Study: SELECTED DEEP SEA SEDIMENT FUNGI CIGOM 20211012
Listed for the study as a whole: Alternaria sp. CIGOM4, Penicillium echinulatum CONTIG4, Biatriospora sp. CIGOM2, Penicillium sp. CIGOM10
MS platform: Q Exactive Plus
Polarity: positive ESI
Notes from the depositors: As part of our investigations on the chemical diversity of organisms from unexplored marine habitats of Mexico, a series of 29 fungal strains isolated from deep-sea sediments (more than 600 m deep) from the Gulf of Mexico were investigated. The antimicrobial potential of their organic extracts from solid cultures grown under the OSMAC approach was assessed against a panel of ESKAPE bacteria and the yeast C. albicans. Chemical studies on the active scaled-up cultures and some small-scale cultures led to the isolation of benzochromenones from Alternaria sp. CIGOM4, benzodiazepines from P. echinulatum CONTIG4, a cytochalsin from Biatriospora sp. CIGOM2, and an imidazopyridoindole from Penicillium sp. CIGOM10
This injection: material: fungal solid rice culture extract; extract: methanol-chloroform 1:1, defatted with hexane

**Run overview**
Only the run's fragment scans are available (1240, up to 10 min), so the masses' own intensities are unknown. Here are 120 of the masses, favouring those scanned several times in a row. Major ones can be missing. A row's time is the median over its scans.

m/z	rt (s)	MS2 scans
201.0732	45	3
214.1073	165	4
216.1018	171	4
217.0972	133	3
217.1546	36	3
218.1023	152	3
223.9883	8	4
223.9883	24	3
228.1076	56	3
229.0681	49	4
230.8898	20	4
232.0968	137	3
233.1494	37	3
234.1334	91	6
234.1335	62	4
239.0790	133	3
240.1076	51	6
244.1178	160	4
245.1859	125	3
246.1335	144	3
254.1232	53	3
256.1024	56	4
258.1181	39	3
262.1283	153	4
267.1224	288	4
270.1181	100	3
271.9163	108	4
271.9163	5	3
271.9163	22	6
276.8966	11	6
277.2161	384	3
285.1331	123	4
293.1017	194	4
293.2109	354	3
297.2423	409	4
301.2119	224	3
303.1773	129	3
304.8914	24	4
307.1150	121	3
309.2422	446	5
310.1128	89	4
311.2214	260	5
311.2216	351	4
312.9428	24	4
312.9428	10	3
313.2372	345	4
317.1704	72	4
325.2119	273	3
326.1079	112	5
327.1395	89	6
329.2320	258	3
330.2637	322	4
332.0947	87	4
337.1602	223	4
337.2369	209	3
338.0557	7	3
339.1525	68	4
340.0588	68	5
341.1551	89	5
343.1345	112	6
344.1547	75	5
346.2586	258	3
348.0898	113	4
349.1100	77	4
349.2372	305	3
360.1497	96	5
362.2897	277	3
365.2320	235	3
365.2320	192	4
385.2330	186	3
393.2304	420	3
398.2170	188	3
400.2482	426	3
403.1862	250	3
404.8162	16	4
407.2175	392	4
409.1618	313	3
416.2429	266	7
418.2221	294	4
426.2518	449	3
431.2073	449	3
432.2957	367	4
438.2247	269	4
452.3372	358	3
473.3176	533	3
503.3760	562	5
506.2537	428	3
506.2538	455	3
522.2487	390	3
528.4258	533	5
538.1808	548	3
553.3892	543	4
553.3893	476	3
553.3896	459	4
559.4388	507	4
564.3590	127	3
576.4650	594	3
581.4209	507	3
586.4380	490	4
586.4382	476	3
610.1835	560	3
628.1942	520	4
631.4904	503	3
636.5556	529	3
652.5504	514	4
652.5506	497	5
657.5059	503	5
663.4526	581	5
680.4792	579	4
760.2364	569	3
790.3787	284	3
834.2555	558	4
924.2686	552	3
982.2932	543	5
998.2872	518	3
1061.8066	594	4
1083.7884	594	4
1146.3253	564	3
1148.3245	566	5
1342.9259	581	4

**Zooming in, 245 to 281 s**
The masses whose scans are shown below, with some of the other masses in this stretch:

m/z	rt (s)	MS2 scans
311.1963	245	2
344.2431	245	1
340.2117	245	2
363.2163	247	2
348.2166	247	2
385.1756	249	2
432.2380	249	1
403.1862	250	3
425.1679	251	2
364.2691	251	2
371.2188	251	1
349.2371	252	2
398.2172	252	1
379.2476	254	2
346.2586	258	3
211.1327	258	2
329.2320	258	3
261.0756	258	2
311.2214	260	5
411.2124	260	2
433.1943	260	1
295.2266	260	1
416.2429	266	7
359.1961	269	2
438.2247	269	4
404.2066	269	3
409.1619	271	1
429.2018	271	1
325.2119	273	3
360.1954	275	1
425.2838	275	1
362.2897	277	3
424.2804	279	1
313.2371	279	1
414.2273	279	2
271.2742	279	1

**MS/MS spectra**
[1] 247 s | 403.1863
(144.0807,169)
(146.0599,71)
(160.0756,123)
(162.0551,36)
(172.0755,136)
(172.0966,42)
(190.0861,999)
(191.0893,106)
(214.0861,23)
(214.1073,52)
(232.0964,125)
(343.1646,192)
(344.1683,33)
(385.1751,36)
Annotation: Ion C21H27N2O6+, likely [M+H]+ of C21H26N2O6; structure open. Estimated probability 0.91.
Fragment ions:
  m/z 144.0807 C10H10N+
  m/z 146.0599 C9H8NO+
  m/z 160.0756 C10H10NO+
  m/z 172.0755 C11H10NO+
  m/z 172.0966 C8H14NO3+
  m/z 190.0861 C11H12NO2+
  m/z 214.1073 C10H16NO4+
  m/z 232.0964 C13H14NO3+

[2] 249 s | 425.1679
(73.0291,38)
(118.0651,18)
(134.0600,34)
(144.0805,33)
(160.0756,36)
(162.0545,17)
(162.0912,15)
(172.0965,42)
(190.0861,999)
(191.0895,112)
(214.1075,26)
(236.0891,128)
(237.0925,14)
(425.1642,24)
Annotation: Elutes with scan 1, and the two masses fit one molecule, C21H26N2O6, as [M+H]+ there and [M+Na]+ here. That would make the ion C21H26N2NaO6+.
Fragment ions:
  m/z 172.0965 C8H14NO3+
  m/z 190.0861 C11H12NO2+
  m/z 236.0891 C10H15NNaO4+
  m/z 425.1642 C21H26N2NaO6+ (precursor)

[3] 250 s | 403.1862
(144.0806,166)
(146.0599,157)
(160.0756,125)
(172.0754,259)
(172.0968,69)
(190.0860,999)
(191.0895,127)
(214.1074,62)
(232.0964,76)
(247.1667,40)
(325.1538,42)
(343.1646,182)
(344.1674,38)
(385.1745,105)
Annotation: Ion C21H27N2O6+, likely [M+H]+ of C21H26N2O6; structure open. Estimated probability 0.91.
Fragment ions:
  m/z 144.0806 C10H10N+
  m/z 146.0599 C9H8NO+
  m/z 160.0756 C10H10NO+
  m/z 172.0754 C11H10NO+
  m/z 172.0968 C8H14NO3+
  m/z 190.0860 C11H12NO2+
  m/z 214.1074 C10H16NO4+
  m/z 232.0964 C13H14NO3+

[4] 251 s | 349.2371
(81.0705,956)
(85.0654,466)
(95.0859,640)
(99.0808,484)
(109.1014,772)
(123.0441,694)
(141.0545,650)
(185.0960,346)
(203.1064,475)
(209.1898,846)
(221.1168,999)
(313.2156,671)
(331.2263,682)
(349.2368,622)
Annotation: Ion C21H33O4+, likely [M+H]+ of C21H32O4; structure open. Estimated probability 0.81. Likely class: Prenol lipids.
Fragment ions:
  m/z 81.0705 C6H9+
  m/z 85.0654 C5H9O+
  m/z 95.0859 C7H11+
  m/z 99.0808 C6H11O+
  m/z 109.1014 C8H13+
  m/z 123.0441 C7H7O2+
  m/z 141.0545 C7H9O3+
  m/z 185.0960 C13H13O+
  m/z 203.1064 C13H15O2+
  m/z 209.1898 C14H25O+
  m/z 221.1168 C13H17O3+
  m/z 349.2368 C21H33O4+ (precursor)

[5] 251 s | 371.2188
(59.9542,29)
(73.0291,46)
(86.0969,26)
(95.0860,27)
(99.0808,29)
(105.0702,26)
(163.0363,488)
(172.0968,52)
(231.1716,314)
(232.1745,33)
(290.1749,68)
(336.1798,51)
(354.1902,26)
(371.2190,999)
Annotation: Elutes with scan 4, and the two masses fit one molecule, C21H32O4, as [M+H]+ there and [M+Na]+ here. So this ion is probably C21H32NaO4+.
Fragment ions:
  m/z 73.0291 C3H5O2+
  m/z 95.0860 C7H11+
  m/z 99.0808 C6H11O+
  m/z 105.0702 C8H9+
  m/z 163.0363 C7H8NaO3+
  m/z 231.1716 C14H24NaO+
  m/z 371.2190 C21H32NaO4+ (precursor)

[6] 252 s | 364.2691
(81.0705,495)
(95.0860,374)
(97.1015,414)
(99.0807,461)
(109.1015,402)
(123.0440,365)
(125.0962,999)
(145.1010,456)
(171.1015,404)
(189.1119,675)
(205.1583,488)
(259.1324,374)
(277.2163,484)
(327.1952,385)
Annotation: Ion formula probably C18H38NO6+. Estimated probability 0.70.
Fragment ions:
  m/z 81.0705 C6H9+
  m/z 95.0860 C7H11+
  m/z 97.1015 C7H13+
  m/z 99.0807 C6H11O+
  m/z 109.1015 C8H13+
  m/z 123.0440 C7H7O2+
  m/z 125.0962 C8H13O+
  m/z 145.1010 C11H13+
  m/z 171.1015 C9H15O3+
  m/z 189.1119 C9H17O4+

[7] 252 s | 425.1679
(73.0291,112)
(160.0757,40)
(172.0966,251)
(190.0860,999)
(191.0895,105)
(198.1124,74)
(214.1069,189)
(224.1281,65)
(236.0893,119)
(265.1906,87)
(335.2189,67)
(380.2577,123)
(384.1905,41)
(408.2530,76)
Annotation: Comes out with scan 1, and together they fit one molecule, C21H26N2O6, as [M+H]+ there and [M+Na]+ here. The ion is then C21H26N2NaO6+.
Fragment ions:
  m/z 73.0291 C3H5O2+
  m/z 160.0757 C10H10NO+
  m/z 172.0966 C8H14NO3+
  m/z 190.0860 C11H12NO2+
  m/z 198.1124 C10H16NO3+
  m/z 214.1069 C10H16NO4+
  m/z 224.1281 C12H18NO3+
  m/z 236.0893 C10H15NNaO4+

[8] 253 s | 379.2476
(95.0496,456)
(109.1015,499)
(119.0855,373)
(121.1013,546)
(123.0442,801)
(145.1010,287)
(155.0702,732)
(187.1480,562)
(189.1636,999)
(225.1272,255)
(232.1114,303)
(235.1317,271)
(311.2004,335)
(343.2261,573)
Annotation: Ion C22H35O5+, likely [M+H]+ of C22H34O5; structure open. Estimated probability 0.97. Likely class: Prenol lipids.
Fragment ions:
  m/z 95.0496 C6H7O+
  m/z 109.1015 C8H13+
  m/z 119.0855 C9H11+
  m/z 121.1013 C9H13+
  m/z 123.0442 C7H7O2+
  m/z 145.1010 C11H13+
  m/z 155.0702 C8H11O3+
  m/z 187.1480 C14H19+
  m/z 189.1636 C14H21+
  m/z 311.2004 C21H27O2+

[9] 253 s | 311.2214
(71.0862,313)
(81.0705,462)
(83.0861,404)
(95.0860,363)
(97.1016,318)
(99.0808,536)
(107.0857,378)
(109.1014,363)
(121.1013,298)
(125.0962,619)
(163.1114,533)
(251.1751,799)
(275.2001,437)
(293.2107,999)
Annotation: Composition C18H31O4+; not identified further. Estimated probability 1.00.
Fragment ions:
  m/z 71.0862 C5H11+
  m/z 81.0705 C6H9+
  m/z 83.0861 C6H11+
  m/z 95.0860 C7H11+
  m/z 97.1016 C7H13+
  m/z 99.0808 C6H11O+
  m/z 107.0857 C8H11+
  m/z 109.1014 C8H13+
  m/z 121.1013 C9H13+
  m/z 125.0962 C8H13O+
  m/z 163.1114 C11H15O+

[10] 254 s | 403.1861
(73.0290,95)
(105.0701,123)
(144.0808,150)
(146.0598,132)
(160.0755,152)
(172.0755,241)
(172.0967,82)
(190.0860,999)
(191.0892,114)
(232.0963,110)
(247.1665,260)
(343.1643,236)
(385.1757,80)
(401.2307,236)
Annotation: Ion C21H27N2O6+, likely [M+H]+ of C21H26N2O6; structure open. Estimated probability 0.87.
Fragment ions:
  m/z 73.0290 C3H5O2+
  m/z 105.0701 C8H9+
  m/z 144.0808 C10H10N+
  m/z 146.0598 C9H8NO+
  m/z 160.0755 C10H10NO+
  m/z 172.0755 C11H10NO+
  m/z 172.0967 C8H14NO3+
  m/z 190.0860 C11H12NO2+
  m/z 385.1757 C21H25N2O5+

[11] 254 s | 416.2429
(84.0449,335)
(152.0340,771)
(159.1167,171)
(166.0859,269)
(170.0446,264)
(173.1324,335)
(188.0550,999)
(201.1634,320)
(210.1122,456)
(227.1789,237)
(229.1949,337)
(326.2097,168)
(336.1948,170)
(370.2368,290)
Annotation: Ion C24H34NO5+, likely [M+H]+ of C24H33NO5; structure open. Estimated probability 0.98.
Fragment ions:
  m/z 84.0449 C4H6NO+
  m/z 152.0340 C7H6NO3+
  m/z 159.1167 C12H15+
  m/z 166.0859 C9H12NO2+
  m/z 170.0446 C7H8NO4+
  m/z 173.1324 C13H17+
  m/z 188.0550 C7H10NO5+
  m/z 201.1634 C15H21+
  m/z 210.1122 C11H16NO3+
  m/z 229.1949 C17H25+
  m/z 326.2097 C18H30O5+•
  m/z 336.1948 C19H28O5+•

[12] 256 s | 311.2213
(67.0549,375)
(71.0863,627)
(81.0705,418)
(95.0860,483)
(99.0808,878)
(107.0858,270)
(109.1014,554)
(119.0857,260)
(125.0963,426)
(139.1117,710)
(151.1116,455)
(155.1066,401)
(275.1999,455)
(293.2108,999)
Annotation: Composition C18H31O4+; not identified further. Estimated probability 1.00.
Fragment ions:
  m/z 67.0549 C5H7+
  m/z 71.0863 C5H11+
  m/z 81.0705 C6H9+
  m/z 95.0860 C7H11+
  m/z 99.0808 C6H11O+
  m/z 107.0858 C8H11+
  m/z 109.1014 C8H13+
  m/z 119.0857 C9H11+
  m/z 125.0963 C8H13O+
  m/z 139.1117 C9H15O+
  m/z 151.1116 C10H15O+
  m/z 155.1066 C9H15O2+
  m/z 293.2108 C18H29O3+

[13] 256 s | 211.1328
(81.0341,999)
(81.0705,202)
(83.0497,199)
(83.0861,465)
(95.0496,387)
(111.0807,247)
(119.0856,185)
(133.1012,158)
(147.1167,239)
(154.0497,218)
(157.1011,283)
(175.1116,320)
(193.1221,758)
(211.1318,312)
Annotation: Composition C12H19O3+; not identified further. Estimated probability 1.00.
Fragment ions:
  m/z 81.0341 C5H5O+
  m/z 81.0705 C6H9+
  m/z 83.0497 C5H7O+
  m/z 83.0861 C6H11+
  m/z 95.0496 C6H7O+
  m/z 111.0807 C7H11O+
  m/z 119.0856 C9H11+
  m/z 133.1012 C10H13+
  m/z 147.1167 C11H15+
  m/z 157.1011 C12H13+
  m/z 175.1116 C12H15O+
  m/z 193.1221 C12H17O2+
  m/z 211.1318 C12H19O3+ (precursor)

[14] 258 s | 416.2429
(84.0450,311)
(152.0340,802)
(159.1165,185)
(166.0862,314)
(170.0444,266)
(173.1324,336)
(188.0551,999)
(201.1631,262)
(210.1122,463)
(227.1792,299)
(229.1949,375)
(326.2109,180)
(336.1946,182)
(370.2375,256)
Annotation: Ion C24H34NO5+, likely [M+H]+ of C24H33NO5; structure open. Estimated probability 0.98.
Fragment ions:
  m/z 84.0450 C4H6NO+
  m/z 152.0340 C7H6NO3+
  m/z 159.1165 C12H15+
  m/z 166.0862 C9H12NO2+
  m/z 170.0444 C7H8NO4+
  m/z 173.1324 C13H17+
  m/z 188.0551 C7H10NO5+
  m/z 210.1122 C11H16NO3+
  m/z 227.1792 C17H23+
  m/z 229.1949 C17H25+
  m/z 336.1946 C19H28O5+•
  m/z 370.2375 C23H32NO3+

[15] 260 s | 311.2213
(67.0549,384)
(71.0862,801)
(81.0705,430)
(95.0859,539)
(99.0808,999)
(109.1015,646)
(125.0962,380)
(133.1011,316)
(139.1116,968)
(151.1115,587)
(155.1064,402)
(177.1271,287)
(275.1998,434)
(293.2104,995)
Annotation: Composition C18H31O4+; not identified further. Estimated probability 1.00.
Fragment ions:
  m/z 67.0549 C5H7+
  m/z 71.0862 C5H11+
  m/z 81.0705 C6H9+
  m/z 95.0859 C7H11+
  m/z 99.0808 C6H11O+
  m/z 109.1015 C8H13+
  m/z 125.0962 C8H13O+
  m/z 133.1011 C10H13+
  m/z 139.1116 C9H15O+
  m/z 151.1115 C10H15O+
  m/z 155.1064 C9H15O2+
  m/z 177.1271 C12H17O+

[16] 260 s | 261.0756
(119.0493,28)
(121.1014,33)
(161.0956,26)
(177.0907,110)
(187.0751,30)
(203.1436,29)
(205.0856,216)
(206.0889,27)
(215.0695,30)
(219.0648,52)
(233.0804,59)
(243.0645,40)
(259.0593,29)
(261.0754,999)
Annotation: Ion C14H13O5+, likely [M+H]+ of C14H12O5; structure open. Estimated probability 0.87.
Fragment ions:
  m/z 119.0493 C8H7O+
  m/z 161.0956 C11H13O+
  m/z 177.0907 C11H13O2+
  m/z 187.0751 C12H11O2+
  m/z 205.0856 C12H13O3+
  m/z 219.0648 C12H11O4+
  m/z 233.0804 C13H13O4+
  m/z 261.0754 C14H13O5+ (precursor)
Possible structures for C14H12O5 [M+H]+ (probability):
  6% Cc1cc(=O)oc2c(C=O)c(O)c3c(c12)CCCO3
  4% 6-hydroxy-2,3,8-trimethyl-4-oxochromene-5,7-dicarbaldehyde, Cc1oc2c(C)c(C=O)c(O)c(C=O)c2c(=O)c1C
  4% 7-hydroxy-2,3,5-trimethyl-4-oxochromene-6,8-dicarbaldehyde, Cc1oc2c(C=O)c(O)c(C=O)c(C)c2c(=O)c1C
  86% not listed

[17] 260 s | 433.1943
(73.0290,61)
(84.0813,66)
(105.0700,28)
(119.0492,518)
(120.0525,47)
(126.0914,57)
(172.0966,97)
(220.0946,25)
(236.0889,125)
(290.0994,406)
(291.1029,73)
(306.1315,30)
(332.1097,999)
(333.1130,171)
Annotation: Low-mass fragments fit 126.0914 C7H12NO+, 84.0813 C5H10N+, 73.0290 C3H5O2+. Formula: undetermined. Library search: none.

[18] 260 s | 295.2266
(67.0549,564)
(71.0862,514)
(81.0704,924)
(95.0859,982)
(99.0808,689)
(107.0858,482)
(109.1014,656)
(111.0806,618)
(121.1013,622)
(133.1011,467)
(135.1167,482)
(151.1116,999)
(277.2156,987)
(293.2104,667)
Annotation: Composition C18H31O3+; not identified further. Estimated probability 1.00.
Fragment ions:
  m/z 67.0549 C5H7+
  m/z 71.0862 C5H11+
  m/z 81.0704 C6H9+
  m/z 95.0859 C7H11+
  m/z 99.0808 C6H11O+
  m/z 107.0858 C8H11+
  m/z 109.1014 C8H13+
  m/z 111.0806 C7H11O+
  m/z 121.1013 C9H13+
  m/z 133.1011 C10H13+
  m/z 135.1167 C10H15+
  m/z 151.1116 C10H15O+

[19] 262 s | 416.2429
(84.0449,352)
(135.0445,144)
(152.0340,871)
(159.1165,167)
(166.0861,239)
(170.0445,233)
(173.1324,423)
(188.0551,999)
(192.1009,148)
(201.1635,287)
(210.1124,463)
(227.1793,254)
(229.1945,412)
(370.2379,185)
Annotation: Ion C24H34NO5+, likely [M+H]+ of C24H33NO5; structure open. Estimated probability 0.98.
Fragment ions:
  m/z 84.0449 C4H6NO+
  m/z 135.0445 C8H7O2+
  m/z 152.0340 C7H6NO3+
  m/z 159.1165 C12H15+
  m/z 166.0861 C9H12NO2+
  m/z 170.0445 C7H8NO4+
  m/z 173.1324 C13H17+
  m/z 188.0551 C7H10NO5+
  m/z 201.1635 C15H21+
  m/z 210.1124 C11H16NO3+
  m/z 227.1793 C17H23+
  m/z 370.2379 C23H32NO3+

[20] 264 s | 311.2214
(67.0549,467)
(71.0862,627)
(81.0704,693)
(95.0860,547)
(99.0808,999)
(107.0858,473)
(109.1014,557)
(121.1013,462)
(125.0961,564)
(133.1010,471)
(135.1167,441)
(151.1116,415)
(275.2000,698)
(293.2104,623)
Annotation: Composition C18H31O4+; not identified further. Estimated probability 1.00.
Fragment ions:
  m/z 67.0549 C5H7+
  m/z 71.0862 C5H11+
  m/z 81.0704 C6H9+
  m/z 95.0860 C7H11+
  m/z 99.0808 C6H11O+
  m/z 107.0858 C8H11+
  m/z 109.1014 C8H13+
  m/z 121.1013 C9H13+
  m/z 125.0961 C8H13O+
  m/z 133.1010 C10H13+
  m/z 135.1167 C10H15+
  m/z 151.1116 C10H15O+

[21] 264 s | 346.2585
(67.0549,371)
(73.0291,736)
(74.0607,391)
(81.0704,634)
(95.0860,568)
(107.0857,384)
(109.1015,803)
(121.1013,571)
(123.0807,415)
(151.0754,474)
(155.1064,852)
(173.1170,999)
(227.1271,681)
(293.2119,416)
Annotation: Composition C18H36NO5+; not identified further. Estimated probability 1.00.
Fragment ions:
  m/z 67.0549 C5H7+
  m/z 73.0291 C3H5O2+
  m/z 81.0704 C6H9+
  m/z 95.0860 C7H11+
  m/z 107.0857 C8H11+
  m/z 109.1015 C8H13+
  m/z 121.1013 C9H13+
  m/z 123.0807 C8H11O+
  m/z 151.0754 C9H11O2+
  m/z 155.1064 C9H15O2+
  m/z 173.1170 C9H17O3+
  m/z 293.2119 C18H29O3+

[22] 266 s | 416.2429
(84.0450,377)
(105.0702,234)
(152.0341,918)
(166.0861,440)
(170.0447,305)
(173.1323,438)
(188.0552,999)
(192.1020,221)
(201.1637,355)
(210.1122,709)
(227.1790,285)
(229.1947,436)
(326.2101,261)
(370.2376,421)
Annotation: Ion C24H34NO5+, likely [M+H]+ of C24H33NO5; structure open. Estimated probability 0.99.
Fragment ions:
  m/z 84.0450 C4H6NO+
  m/z 105.0702 C8H9+
  m/z 152.0341 C7H6NO3+
  m/z 166.0861 C9H12NO2+
  m/z 170.0447 C7H8NO4+
  m/z 173.1323 C13H17+
  m/z 188.0552 C7H10NO5+
  m/z 192.1020 C11H14NO2+
  m/z 201.1637 C15H21+
  m/z 210.1122 C11H16NO3+
  m/z 227.1790 C17H23+
  m/z 229.1947 C17H25+
  m/z 326.2101 C18H30O5+•
  m/z 370.2376 C23H32NO3+

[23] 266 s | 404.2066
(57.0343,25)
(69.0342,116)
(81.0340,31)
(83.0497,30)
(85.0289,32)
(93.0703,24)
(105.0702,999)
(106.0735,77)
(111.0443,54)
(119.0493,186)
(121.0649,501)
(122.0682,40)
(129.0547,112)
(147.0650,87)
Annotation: Composition C22H30NO6+; not identified further. Estimated probability 1.00.
Fragment ions:
  m/z 69.0342 C4H5O+
  m/z 105.0702 C8H9+
  m/z 111.0443 C6H7O2+
  m/z 119.0493 C8H7O+
  m/z 121.0649 C8H9O+
  m/z 129.0547 C6H9O3+
  m/z 147.0650 C6H11O4+

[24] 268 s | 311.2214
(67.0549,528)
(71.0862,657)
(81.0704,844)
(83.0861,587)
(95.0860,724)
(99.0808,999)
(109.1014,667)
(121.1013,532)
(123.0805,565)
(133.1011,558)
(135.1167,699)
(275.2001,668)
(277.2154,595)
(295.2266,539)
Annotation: Composition C18H31O4+; not identified further. Estimated probability 1.00.
Fragment ions:
  m/z 67.0549 C5H7+
  m/z 71.0862 C5H11+
  m/z 81.0704 C6H9+
  m/z 83.0861 C6H11+
  m/z 95.0860 C7H11+
  m/z 99.0808 C6H11O+
  m/z 109.1014 C8H13+
  m/z 121.1013 C9H13+
  m/z 123.0805 C8H11O+
  m/z 133.1011 C10H13+
  m/z 135.1167 C10H15+

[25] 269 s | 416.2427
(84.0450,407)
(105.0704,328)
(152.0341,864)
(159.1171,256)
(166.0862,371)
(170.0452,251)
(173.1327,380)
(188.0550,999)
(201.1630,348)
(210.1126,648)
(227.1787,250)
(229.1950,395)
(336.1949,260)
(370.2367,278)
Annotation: Ion C24H34NO5+, likely [M+H]+ of C24H33NO5; structure open. Estimated probability 0.98.
Fragment ions:
  m/z 84.0450 C4H6NO+
  m/z 105.0704 C8H9+
  m/z 152.0341 C7H6NO3+
  m/z 159.1171 C12H15+
  m/z 166.0862 C9H12NO2+
  m/z 170.0452 C7H8NO4+
  m/z 173.1327 C13H17+
  m/z 188.0550 C7H10NO5+
  m/z 210.1126 C11H16NO3+
  m/z 229.1950 C17H25+

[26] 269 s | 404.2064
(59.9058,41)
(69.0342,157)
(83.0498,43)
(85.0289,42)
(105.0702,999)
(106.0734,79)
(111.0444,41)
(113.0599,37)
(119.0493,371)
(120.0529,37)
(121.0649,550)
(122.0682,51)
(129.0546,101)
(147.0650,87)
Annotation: Ion C22H30NO6+, likely [M+NH4]+ of C22H26O6; structure open. Estimated probability 0.96.
Fragment ions:
  m/z 69.0342 C4H5O+
  m/z 83.0498 C5H7O+
  m/z 85.0289 C4H5O2+
  m/z 105.0702 C8H9+
  m/z 111.0444 C6H7O2+
  m/z 119.0493 C8H7O+
  m/z 121.0649 C8H9O+
  m/z 129.0546 C6H9O3+
  m/z 147.0650 C6H11O4+
Possible structures for C22H26O6 [M+NH4]+ (probability):
  47% Cc1ccc(C2OC3COC(c4ccc(C)cc4)OC3C(C(O)CO)O2)cc1
  9% Cc1ccc(C2OCC(C(O)C(O)C3COC(c4ccc(C)cc4)O3)O2)cc1
  4% Cc1ccccc1C1OC2COC(c3ccccc3C)OC2C(C(O)CO)O1
  3% Cc1ccc(C2OCC(C3OC(c4ccc(C)cc4)OC3C(O)CO)O2)cc1
  37% not listed

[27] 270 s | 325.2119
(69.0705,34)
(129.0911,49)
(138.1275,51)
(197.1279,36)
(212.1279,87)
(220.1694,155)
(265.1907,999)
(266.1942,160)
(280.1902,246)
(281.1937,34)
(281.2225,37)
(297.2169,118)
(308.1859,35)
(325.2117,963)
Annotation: Ion C17H29N2O4+, likely [M+H]+ of C17H28N2O4; structure open. Estimated probability 0.98. Likely class: Carboxylic acids and derivatives.
Fragment ions:
  m/z 129.0911 C7H13O2+
  m/z 138.1275 C9H16N+
  m/z 212.1279 C11H18NO3+
  m/z 220.1694 C14H22NO+
  m/z 265.1907 C15H25N2O2+
  m/z 325.2117 C17H29N2O4+ (precursor)

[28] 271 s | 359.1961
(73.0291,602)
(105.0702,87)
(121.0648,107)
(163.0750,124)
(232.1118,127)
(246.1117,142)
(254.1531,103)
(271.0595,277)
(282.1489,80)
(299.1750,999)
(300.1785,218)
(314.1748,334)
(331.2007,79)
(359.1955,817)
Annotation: Ion C20H27N2O4+, likely [M+H]+ of C20H26N2O4; structure open.

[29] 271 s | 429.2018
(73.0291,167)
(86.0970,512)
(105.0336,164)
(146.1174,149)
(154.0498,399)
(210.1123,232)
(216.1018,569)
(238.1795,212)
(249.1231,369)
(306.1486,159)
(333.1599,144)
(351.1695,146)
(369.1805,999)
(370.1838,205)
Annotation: Ion formula probably C23H29N2O6+. Estimated probability 0.55.
Fragment ions:
  m/z 73.0291 C3H5O2+
  m/z 86.0970 C5H12N+
  m/z 105.0336 C7H5O+
  m/z 146.1174 C7H16NO2+
  m/z 154.0498 C7H8NO3+
  m/z 210.1123 C11H16NO3+
  m/z 216.1018 C13H14NO2+
  m/z 249.1231 C13H17N2O3+
  m/z 306.1486 C20H20NO2+
  m/z 333.1599 C21H21N2O2+
  m/z 351.1695 C18H25NO6+•

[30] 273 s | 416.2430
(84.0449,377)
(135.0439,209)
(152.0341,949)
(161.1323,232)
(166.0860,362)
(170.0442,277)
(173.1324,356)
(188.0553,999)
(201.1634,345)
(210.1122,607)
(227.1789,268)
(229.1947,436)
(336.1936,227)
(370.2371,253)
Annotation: Ion C24H34NO5+, likely [M+H]+ of C24H33NO5; structure open. Estimated probability 0.98.
Fragment ions:
  m/z 84.0449 C4H6NO+
  m/z 135.0439 C8H7O2+
  m/z 152.0341 C7H6NO3+
  m/z 161.1323 C12H17+
  m/z 166.0860 C9H12NO2+
  m/z 170.0442 C7H8NO4+
  m/z 173.1324 C13H17+
  m/z 188.0553 C7H10NO5+
  m/z 201.1634 C15H21+
  m/z 210.1122 C11H16NO3+
  m/z 229.1947 C17H25+
  m/z 336.1936 C19H28O5+•

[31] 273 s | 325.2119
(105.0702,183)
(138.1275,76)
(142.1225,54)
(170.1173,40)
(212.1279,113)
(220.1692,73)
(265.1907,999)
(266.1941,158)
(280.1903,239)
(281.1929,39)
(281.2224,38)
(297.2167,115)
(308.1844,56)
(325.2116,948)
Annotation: Ion C17H29N2O4+, likely [M+H]+ of C17H28N2O4; structure open. Estimated probability 0.98. Likely class: Carboxylic acids and derivatives.
Fragment ions:
  m/z 105.0702 C8H9+
  m/z 138.1275 C9H16N+
  m/z 142.1225 C8H16NO+
  m/z 170.1173 C9H16NO2+
  m/z 212.1279 C11H18NO3+
  m/z 220.1692 C14H22NO+
  m/z 265.1907 C15H25N2O2+
  m/z 325.2116 C17H29N2O4+ (precursor)

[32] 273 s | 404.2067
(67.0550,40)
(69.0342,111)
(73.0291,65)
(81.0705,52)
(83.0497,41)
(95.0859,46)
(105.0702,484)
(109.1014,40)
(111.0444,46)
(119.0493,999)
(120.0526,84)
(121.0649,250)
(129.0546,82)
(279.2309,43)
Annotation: Ion C22H30NO6+, likely [M+NH4]+ of C22H26O6; structure open. Estimated probability 0.93.
Fragment ions:
  m/z 69.0342 C4H5O+
  m/z 73.0291 C3H5O2+
  m/z 81.0705 C6H9+
  m/z 83.0497 C5H7O+
  m/z 95.0859 C7H11+
  m/z 105.0702 C8H9+
  m/z 109.1014 C8H13+
  m/z 111.0444 C6H7O2+
  m/z 119.0493 C8H7O+
  m/z 121.0649 C8H9O+
  m/z 129.0546 C6H9O3+
Possible structures for C22H26O6 [M+NH4]+ (probability):
  20% Cc1ccc(C2OC3COC(c4ccc(C)cc4)OC3C(C(O)CO)O2)cc1
  7% Cc1ccc(C2OCC(C(O)C(O)C3COC(c4ccc(C)cc4)O3)O2)cc1
  4% Cc1ccccc1C1OC2COC(c3ccccc3C)OC2C(C(O)CO)O1
  4% Cc1ccc(C2OCC(C3OC(c4ccc(C)cc4)OC3C(O)CO)O2)cc1
  3% Cc1cccc(C2OC3COC(c4cccc(C)c4)OC3C(C(O)CO)O2)c1
  62% not listed

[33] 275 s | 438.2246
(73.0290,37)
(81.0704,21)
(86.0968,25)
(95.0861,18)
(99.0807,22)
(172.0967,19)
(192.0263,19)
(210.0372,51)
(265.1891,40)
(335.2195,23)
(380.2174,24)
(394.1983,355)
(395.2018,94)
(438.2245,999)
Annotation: This mass peaks at the same time as that of scan 11, and together they fit one molecule, C24H33NO5, as [M+H]+ there and [M+Na]+ here. So this ion is probably C24H33NNaO5+.

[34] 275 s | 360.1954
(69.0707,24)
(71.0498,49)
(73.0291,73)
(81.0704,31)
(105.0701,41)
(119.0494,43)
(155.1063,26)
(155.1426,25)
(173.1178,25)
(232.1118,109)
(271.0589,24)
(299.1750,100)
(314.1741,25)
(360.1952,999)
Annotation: Low-mass fragments fit 173.1178 C9H17O3+, 105.0701 C8H9+, 81.0704 C6H9+. Formula: undetermined. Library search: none.

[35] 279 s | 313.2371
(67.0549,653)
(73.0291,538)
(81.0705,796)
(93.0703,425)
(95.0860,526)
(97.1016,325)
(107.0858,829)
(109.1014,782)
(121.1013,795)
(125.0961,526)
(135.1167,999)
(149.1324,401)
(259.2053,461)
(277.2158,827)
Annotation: Composition C18H33O4+; not identified further. Estimated probability 1.00.
Fragment ions:
  m/z 67.0549 C5H7+
  m/z 73.0291 C3H5O2+
  m/z 81.0705 C6H9+
  m/z 93.0703 C7H9+
  m/z 95.0860 C7H11+
  m/z 97.1016 C7H13+
  m/z 107.0858 C8H11+
  m/z 109.1014 C8H13+
  m/z 121.1013 C9H13+
  m/z 125.0961 C8H13O+
  m/z 135.1167 C10H15+
  m/z 149.1324 C11H17+
  m/z 259.2053 C18H27O+

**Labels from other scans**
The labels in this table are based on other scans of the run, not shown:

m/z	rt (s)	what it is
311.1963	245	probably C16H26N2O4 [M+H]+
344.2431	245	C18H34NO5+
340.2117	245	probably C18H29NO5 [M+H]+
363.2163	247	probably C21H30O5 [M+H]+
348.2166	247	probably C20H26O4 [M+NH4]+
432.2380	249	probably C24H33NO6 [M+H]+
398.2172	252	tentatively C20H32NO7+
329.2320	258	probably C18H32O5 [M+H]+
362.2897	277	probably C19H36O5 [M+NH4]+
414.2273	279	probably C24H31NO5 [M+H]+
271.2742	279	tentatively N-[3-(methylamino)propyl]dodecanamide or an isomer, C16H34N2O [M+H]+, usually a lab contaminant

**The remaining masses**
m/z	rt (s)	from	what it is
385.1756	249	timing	probably [M+H-H2O]+ of the molecule that gives 403.1862 (C21H26N2O6)
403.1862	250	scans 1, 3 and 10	probably C21H26N2O6 [M+H]+
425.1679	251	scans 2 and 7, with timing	probably [M+Na]+ of the molecule that gives 403.1862 (C21H26N2O6)
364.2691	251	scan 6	tentatively C18H38NO6+
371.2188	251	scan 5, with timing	probably [M+Na]+ of the molecule that gives 349.2371 (C21H32O4)
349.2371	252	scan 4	probably C21H32O4 [M+H]+
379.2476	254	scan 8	probably C22H34O5 [M+H]+
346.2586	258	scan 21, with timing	probably [M+NH4]+ of the molecule that gives 329.2320 (C18H32O5)
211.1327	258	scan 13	C12H19O3+
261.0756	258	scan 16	probably C14H12O5 [M+H]+
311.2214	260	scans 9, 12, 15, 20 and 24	C18H31O4+
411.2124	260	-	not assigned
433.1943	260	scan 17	not assigned
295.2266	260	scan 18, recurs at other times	C18H31O3+ (perhaps background, or a peak's tail)
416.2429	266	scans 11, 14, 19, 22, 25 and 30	probably C24H33NO5 [M+H]+
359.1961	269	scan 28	probably C20H26N2O4 [M+H]+
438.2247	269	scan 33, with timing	probably [M+Na]+ of the molecule that gives 416.2429 (C24H33NO5)
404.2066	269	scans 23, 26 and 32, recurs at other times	probably C22H26O6 [M+NH4]+ (perhaps background, or a peak's tail)
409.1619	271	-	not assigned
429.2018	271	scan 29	tentatively C23H29N2O6+
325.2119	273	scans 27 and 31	probably C17H28N2O4 [M+H]+
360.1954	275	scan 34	not assigned
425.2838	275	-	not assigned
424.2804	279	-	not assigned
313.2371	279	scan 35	C18H33O4+

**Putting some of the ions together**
- At 250 s, 3 masses probably come from one molecule, C21H26N2O6: 403.1862 [M+H]+, 425.1679 [M+Na]+ and 385.1756 [M+H-H2O]+.
- At 252 s, 2 masses probably come from one molecule, C21H32O4: 349.2371 [M+H]+ and 371.2188 [M+Na]+.
- At 258 s, 2 masses probably come from one molecule, C18H32O5: 329.2320 [M+H]+ and 346.2586 [M+NH4]+.
- At 266 s, 2 masses probably come from one molecule, C24H33NO5: 416.2429 [M+H]+ and 438.2247 [M+Na]+.